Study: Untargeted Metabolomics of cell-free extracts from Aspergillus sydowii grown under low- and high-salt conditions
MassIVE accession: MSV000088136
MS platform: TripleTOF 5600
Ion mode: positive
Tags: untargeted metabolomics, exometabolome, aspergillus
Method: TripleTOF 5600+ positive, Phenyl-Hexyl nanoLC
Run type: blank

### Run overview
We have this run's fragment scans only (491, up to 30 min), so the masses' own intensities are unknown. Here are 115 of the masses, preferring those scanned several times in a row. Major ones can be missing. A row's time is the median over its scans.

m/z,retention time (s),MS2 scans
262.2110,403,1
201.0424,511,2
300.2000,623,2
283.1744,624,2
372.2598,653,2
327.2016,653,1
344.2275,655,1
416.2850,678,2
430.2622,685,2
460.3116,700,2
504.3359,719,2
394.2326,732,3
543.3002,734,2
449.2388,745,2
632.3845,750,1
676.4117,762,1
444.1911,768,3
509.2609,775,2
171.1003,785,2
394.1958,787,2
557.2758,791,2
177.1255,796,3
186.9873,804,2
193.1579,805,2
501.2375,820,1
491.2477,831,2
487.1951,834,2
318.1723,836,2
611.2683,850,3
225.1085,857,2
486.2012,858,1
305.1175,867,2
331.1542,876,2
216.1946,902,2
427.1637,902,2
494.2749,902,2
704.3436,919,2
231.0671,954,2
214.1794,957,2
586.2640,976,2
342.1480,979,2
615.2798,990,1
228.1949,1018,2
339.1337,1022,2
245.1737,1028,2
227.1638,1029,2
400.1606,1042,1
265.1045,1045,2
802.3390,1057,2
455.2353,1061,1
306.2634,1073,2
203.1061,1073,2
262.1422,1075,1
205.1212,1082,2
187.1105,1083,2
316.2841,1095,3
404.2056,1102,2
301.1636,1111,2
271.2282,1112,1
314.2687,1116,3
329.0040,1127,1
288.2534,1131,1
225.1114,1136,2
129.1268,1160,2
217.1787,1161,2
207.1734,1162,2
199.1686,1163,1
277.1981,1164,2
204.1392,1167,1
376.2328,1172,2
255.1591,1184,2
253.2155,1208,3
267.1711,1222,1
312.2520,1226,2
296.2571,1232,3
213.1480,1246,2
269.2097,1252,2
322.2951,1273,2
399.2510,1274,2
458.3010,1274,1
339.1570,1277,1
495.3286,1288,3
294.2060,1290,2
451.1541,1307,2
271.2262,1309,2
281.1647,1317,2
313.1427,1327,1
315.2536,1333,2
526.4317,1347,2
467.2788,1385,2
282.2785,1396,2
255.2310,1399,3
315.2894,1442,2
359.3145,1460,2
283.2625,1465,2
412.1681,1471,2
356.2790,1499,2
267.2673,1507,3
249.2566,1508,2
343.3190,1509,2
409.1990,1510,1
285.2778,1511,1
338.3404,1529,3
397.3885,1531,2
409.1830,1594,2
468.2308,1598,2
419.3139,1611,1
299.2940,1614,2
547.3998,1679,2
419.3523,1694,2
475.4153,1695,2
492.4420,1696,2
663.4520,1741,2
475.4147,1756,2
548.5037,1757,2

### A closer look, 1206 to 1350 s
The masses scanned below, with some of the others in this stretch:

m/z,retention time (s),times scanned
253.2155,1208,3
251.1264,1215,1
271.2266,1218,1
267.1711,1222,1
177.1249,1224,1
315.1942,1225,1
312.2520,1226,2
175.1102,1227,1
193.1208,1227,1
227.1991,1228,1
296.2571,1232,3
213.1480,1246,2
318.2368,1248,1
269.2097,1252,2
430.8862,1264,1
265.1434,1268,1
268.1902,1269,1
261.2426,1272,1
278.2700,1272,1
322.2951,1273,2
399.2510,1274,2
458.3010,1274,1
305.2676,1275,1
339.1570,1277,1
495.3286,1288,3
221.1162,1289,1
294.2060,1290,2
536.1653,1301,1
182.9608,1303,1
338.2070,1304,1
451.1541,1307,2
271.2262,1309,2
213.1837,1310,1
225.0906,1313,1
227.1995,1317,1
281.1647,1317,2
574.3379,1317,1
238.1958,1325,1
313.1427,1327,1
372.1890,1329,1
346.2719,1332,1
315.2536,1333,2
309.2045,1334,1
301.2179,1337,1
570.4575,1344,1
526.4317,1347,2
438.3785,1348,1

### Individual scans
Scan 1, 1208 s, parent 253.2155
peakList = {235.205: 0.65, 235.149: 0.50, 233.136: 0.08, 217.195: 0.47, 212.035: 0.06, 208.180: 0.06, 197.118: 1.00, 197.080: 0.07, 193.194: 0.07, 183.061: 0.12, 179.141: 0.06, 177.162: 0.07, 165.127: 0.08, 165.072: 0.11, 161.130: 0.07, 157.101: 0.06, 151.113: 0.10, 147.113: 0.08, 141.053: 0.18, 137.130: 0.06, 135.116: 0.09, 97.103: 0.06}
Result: Tentative composition C16H29O2+.

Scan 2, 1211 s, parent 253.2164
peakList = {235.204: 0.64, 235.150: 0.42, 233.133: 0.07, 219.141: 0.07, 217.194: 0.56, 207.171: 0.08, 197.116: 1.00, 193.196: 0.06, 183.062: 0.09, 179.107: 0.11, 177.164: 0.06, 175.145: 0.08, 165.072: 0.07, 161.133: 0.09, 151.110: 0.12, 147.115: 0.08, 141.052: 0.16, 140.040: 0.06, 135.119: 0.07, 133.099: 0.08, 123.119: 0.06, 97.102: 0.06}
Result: Tentative composition C16H29O2+.

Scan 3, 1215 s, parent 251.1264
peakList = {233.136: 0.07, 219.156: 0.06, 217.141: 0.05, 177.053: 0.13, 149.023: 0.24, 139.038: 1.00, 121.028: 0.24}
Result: Likely formula C14H18O4 ([M+H]+, ion C14H19O4+). Likely class: Benzene and substituted derivatives.
Peaks: 121.028: C7H5O2+; 139.038: C7H7O3+; 149.023: C8H5O3+; 177.053: C10H9O3+

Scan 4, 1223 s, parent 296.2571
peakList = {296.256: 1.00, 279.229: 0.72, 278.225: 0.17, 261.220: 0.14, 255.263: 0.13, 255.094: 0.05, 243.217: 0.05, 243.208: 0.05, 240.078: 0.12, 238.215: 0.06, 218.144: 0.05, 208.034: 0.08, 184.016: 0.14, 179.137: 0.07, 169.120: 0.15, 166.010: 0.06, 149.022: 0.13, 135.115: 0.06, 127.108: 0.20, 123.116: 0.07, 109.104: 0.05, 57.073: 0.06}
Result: Tentative composition C18H34NO2+.

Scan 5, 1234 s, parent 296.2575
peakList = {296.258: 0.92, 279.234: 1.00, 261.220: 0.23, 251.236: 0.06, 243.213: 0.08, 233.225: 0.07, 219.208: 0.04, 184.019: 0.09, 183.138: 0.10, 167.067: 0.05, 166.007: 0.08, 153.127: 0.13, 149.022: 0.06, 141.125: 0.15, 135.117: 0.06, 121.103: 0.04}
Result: Composition C18H34NO2+; not identified further.
Peaks: 121.103: C9H13+; 135.117: C10H15+; 153.127: C10H17O+; 183.138: C11H19O2+; 233.225: C17H29+; 243.213: C18H27+; 251.236: C17H31O+; 261.220: C18H29O+; 279.234: C18H31O2+; 296.258: C18H34NO2+ (precursor)

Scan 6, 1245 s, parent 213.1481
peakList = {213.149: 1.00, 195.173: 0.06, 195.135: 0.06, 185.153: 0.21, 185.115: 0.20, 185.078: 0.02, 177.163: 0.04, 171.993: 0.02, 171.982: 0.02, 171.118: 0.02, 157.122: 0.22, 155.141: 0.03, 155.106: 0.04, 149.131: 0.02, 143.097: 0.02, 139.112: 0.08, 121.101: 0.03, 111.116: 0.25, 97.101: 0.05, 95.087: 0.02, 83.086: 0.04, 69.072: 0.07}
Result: Composition C12H21O3+; not identified further.
Peaks: 69.072: C5H9+; 83.086: C6H11+; 95.087: C7H11+; 97.101: C7H13+; 111.116: C8H15+; 121.101: C9H13+; 139.112: C9H15O+; 149.131: C11H17+; 155.106: C9H15O2+; 157.122: C9H17O2+; 185.153: C11H21O2+; 213.149: C12H21O3+ (precursor)

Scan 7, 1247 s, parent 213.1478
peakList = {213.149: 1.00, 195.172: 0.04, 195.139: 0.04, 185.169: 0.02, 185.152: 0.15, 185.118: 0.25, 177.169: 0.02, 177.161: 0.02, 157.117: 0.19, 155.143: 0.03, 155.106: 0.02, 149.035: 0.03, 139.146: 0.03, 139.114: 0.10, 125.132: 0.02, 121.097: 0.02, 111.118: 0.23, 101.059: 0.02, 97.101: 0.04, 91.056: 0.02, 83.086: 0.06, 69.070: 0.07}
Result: Likely formula C12H20O3 ([M+H]+, ion C12H21O3+).
Peaks: 69.070: C5H9+; 83.086: C6H11+; 91.056: C7H7+; 97.101: C7H13+; 101.059: C5H9O2+; 111.118: C8H15+; 125.132: C9H17+; 155.106: C9H15O2+; 155.143: C10H19O+; 185.118: C10H17O3+; 185.152: C11H21O2+; 195.139: C12H19O2+; 213.149: C12H21O3+ (precursor)

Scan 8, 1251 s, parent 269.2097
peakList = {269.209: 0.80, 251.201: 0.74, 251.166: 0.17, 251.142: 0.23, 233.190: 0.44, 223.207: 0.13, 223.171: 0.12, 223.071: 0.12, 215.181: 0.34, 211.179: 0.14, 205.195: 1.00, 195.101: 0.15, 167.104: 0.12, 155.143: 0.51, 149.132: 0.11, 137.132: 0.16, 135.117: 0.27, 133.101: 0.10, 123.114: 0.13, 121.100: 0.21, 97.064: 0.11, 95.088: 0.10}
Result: Tentative composition C16H29O3+.
Peaks: 97.064: C6H9O+; 121.100: C9H13+; 133.101: C10H13+; 135.117: C10H15+; 137.132: C10H17+; 149.132: C11H17+; 155.143: C10H19O+; 205.195: C15H25+; 215.181: C16H23+; 223.171: C14H23O2+; 223.207: C15H27O+; 233.190: C16H25O+; 251.201: C16H27O2+; 269.209: C16H29O3+ (precursor)

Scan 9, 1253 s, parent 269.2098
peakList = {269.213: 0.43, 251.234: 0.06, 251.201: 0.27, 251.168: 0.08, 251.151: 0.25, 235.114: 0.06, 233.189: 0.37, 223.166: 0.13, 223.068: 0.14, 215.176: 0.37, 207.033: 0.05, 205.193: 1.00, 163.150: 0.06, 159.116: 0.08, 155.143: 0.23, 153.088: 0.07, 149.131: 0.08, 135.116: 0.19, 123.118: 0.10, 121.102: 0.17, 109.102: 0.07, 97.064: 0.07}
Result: Tentative composition C16H29O3+.

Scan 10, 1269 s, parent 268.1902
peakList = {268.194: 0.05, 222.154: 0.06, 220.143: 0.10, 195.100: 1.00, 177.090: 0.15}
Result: Composition C15H26NO3+; not identified further.
Possible structures for C15H22O3 [M+NH4]+ (probability): 3,5-Di-Tert-Butyl-4-Hydroxybenzoic Acid, CC(C)(C)c1cc(C(=O)O)cc(C(C)(C)C)c1O (0.18); none of these (0.82)
Peaks: 195.100: C11H15O3+; 268.194: C15H26NO3+ (precursor)

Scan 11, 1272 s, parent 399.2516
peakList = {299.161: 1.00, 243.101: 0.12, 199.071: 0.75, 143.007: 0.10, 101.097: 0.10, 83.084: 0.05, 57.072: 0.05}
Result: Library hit: Tri(butoxyethyl)phosphate; C18H39O7P; [M+H]+; CCCCOCCOP(=O)(OCCOCCCC)OCCOCCCC. Alternative with the same formula: CCCCOC(C)OP(=O)(OC(C)OCCCC)OC(C)OCCCC.
Peaks: 83.084: C6H11+; 101.097: C6H13O+; 243.101: C8H20O6P+; 299.161: C12H28O6P+

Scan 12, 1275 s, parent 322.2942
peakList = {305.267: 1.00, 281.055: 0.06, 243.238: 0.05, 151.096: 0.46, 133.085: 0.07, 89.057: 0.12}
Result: Likely formula C17H36O4 ([M+NH4]+, ion C17H40NO4+). A better scan would help confirm this.
Possible structures for C17H36O4 [M+NH4]+ (probability): 2-[2-(2-undecoxyethoxy)ethoxy]ethanol, CCCCCCCCCCCOCCOCCOCCO (0.33); 2-[2-[2-(9-methyldecoxy)ethoxy]ethoxy]ethanol, CC(C)CCCCCCCCOCCOCCOCCO (0.06); 2-[2-[2-(8-methyldecoxy)ethoxy]ethoxy]ethanol, CCC(C)CCCCCCCOCCOCCOCCO (0.03); none of these (0.58)
Peaks: 151.096: C6H15O4+; 305.267: C17H37O4+

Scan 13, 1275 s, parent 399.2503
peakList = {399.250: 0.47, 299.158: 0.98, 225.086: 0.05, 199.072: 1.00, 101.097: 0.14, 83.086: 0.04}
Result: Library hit: Tri(butoxyethyl)phosphate; C18H39O7P; [M+H]+; CCCCOCCOP(=O)(OCCOCCCC)OCCOCCCC.
Peaks: 83.086: C6H11+; 101.097: C6H13O+ from *CCOCCCC; 199.072: C6H16O5P+; 399.250: C18H40O7P+ (precursor)

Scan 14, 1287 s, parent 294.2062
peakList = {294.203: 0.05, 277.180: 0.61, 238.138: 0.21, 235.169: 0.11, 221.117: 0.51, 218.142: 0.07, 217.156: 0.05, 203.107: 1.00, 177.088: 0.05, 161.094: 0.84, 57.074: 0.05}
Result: Composition C17H28NO3+; not identified further. A better scan would help confirm this. Much of the strong signal is not assigned to this ion.

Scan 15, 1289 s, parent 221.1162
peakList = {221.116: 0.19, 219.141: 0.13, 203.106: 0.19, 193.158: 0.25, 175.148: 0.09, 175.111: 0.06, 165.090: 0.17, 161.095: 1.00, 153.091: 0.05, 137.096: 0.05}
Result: Composition C13H17O3+; not identified further.
Peaks: 137.096: C9H13O+; 153.091: C9H13O2+; 161.095: C11H13O+; 165.090: C10H13O2+; 175.111: C12H15O+; 203.106: C13H15O2+; 221.116: C13H17O3+ (precursor)

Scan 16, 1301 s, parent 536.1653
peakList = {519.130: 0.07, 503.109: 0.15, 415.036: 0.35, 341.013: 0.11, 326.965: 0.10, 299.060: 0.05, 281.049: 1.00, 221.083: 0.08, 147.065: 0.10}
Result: Likely siloxane background ion.

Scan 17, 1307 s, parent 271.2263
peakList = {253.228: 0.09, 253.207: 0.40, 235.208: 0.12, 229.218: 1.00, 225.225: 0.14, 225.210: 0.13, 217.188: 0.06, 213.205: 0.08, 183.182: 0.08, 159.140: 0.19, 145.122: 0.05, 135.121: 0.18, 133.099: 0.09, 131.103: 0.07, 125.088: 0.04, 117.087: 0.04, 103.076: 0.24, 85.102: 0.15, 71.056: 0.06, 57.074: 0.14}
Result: Losses from the precursor: C2H2O to 229.218. Low-mass fragments fit 159.140 C9H19O2+, 85.102 C6H13+.

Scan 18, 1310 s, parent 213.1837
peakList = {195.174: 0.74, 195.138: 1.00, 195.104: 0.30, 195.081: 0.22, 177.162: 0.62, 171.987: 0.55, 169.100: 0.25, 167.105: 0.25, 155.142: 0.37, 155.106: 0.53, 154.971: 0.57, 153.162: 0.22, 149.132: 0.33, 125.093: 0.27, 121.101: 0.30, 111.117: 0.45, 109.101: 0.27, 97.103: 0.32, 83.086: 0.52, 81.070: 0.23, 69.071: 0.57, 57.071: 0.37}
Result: Losses from the precursor: H2O to 195.174, 2 H2O to 177.162, C2H4O2 to 153.162. Low-mass fragments fit 111.117 C8H15+, 83.086 C6H11+, 69.071 C5H9+.

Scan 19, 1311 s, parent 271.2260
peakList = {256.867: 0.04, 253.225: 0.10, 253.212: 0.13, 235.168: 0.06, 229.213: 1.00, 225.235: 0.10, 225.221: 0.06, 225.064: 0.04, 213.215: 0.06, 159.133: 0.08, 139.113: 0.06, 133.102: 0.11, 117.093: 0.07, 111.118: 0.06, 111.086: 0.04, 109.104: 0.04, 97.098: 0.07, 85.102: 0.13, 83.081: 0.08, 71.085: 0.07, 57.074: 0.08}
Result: Low-mass fragments fit 117.093 C6H13O2+, 111.118 C8H15+, 85.102 C6H13+, 71.085 C5H11+.

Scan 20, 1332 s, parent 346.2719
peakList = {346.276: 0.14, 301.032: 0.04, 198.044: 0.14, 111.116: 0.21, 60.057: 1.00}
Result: Low-mass fragments fit 111.116 C8H15+. Tentative formulas, best first: C22H36NO2+, score 0.38.

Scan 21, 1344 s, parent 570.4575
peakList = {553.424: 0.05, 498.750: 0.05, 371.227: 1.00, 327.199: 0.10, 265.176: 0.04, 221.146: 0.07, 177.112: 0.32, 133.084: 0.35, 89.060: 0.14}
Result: Likely formula C29H60O9 ([M+NH4]+, ion C29H64NO9+).
Possible structures for C29H60O9 [M+NH4]+ (probability): CCCCCCCCCCCC(C)OCCOCCOCCOCCOCCOCCOCCOCCO (0.23); CCCCCCCCCCCCCOCCOCCOCCOCCOCCOCCOCCOCCO (0.06); CCCCCCC(CCCCCC)OCCOCCOCCOCCOCCOCCOCCOCCO (in silico) (0.03); none of these (0.68)
Peaks: 89.060: C4H9O2+; 133.084: C6H13O3+; 177.112: C8H17O4+; 327.199: C14H31O8+; 371.227: C16H35O9+

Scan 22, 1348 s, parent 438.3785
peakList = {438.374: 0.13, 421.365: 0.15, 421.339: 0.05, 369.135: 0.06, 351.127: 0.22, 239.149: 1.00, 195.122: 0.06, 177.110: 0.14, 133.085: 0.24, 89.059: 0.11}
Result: Likely formula C23H48O6 ([M+NH4]+, ion C23H52NO6+). Likely class: Organooxygen compounds.
Possible structures for C23H48O6 [M+NH4]+ (probability): 2-[2-[2-[2-(2-tridecoxyethoxy)ethoxy]ethoxy]ethoxy]ethanol, CCCCCCCCCCCCCOCCOCCOCCOCCOCCO (0.11); CCCCCCCCCCCC(C)OCCOCCOCCOCCOCCO (in silico) (0.09); none of these (0.80)
Peaks: 195.122: C8H19O5+; 239.149: C10H23O6+

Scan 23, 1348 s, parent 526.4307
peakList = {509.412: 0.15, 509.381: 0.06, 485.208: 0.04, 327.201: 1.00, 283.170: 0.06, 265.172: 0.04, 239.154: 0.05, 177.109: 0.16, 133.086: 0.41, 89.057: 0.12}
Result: Composition C27H60NO8+; not identified further. Likely class: Organooxygen compounds.
Peaks: 327.201: C14H31O8+

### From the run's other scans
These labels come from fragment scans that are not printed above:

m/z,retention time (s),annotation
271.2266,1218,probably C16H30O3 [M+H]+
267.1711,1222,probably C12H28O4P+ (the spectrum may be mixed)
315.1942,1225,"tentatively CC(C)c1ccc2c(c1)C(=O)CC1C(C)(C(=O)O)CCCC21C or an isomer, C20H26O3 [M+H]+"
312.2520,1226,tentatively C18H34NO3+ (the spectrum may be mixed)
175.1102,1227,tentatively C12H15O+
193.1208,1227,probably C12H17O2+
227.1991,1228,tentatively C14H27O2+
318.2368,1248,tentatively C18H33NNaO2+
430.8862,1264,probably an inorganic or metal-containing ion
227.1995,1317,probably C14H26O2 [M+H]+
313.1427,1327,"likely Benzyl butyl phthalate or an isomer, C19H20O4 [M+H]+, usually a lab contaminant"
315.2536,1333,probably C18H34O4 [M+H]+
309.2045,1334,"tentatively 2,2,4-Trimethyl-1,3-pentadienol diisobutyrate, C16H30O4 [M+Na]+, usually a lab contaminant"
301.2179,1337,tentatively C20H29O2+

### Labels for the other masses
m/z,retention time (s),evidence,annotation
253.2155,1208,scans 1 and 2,tentatively C16H29O2+
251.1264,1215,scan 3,probably C14H18O4 [M+H]+
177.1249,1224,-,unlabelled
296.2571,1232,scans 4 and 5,tentatively C18H34NO2+
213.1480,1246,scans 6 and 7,probably C12H20O3 [M+H]+
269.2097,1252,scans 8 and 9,tentatively C16H29O3+
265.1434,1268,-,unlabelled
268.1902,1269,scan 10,C15H26NO3+
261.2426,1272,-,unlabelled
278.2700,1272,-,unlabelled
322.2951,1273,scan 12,probably C17H36O4 [M+NH4]+
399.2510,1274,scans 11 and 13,"putatively Tri(butoxyethyl)phosphate or an isomer, C18H39O7P [M+H]+, usually a lab contaminant"
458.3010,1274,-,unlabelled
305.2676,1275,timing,probably [M+H]+ of the molecule that gives 322.2951 (C17H36O4)
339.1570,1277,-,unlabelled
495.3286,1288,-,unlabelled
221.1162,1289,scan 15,C13H17O3+
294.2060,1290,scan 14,probably C17H28NO3+ (the spectrum may be mixed)
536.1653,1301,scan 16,probably a siloxane background ion
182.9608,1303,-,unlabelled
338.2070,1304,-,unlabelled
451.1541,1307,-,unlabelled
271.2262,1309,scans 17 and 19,unlabelled
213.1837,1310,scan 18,unlabelled
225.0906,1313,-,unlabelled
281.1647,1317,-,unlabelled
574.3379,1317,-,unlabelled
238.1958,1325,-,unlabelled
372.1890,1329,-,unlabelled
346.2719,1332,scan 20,unlabelled
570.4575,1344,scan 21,probably C29H60O9 [M+NH4]+
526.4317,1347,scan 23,C27H60NO8+
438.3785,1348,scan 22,probably C23H48O6 [M+NH4]+

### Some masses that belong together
- At 1273 s, 2 masses probably come from one molecule, C17H36O4: 322.2951 [M+NH4]+ and 305.2676 [M+H]+.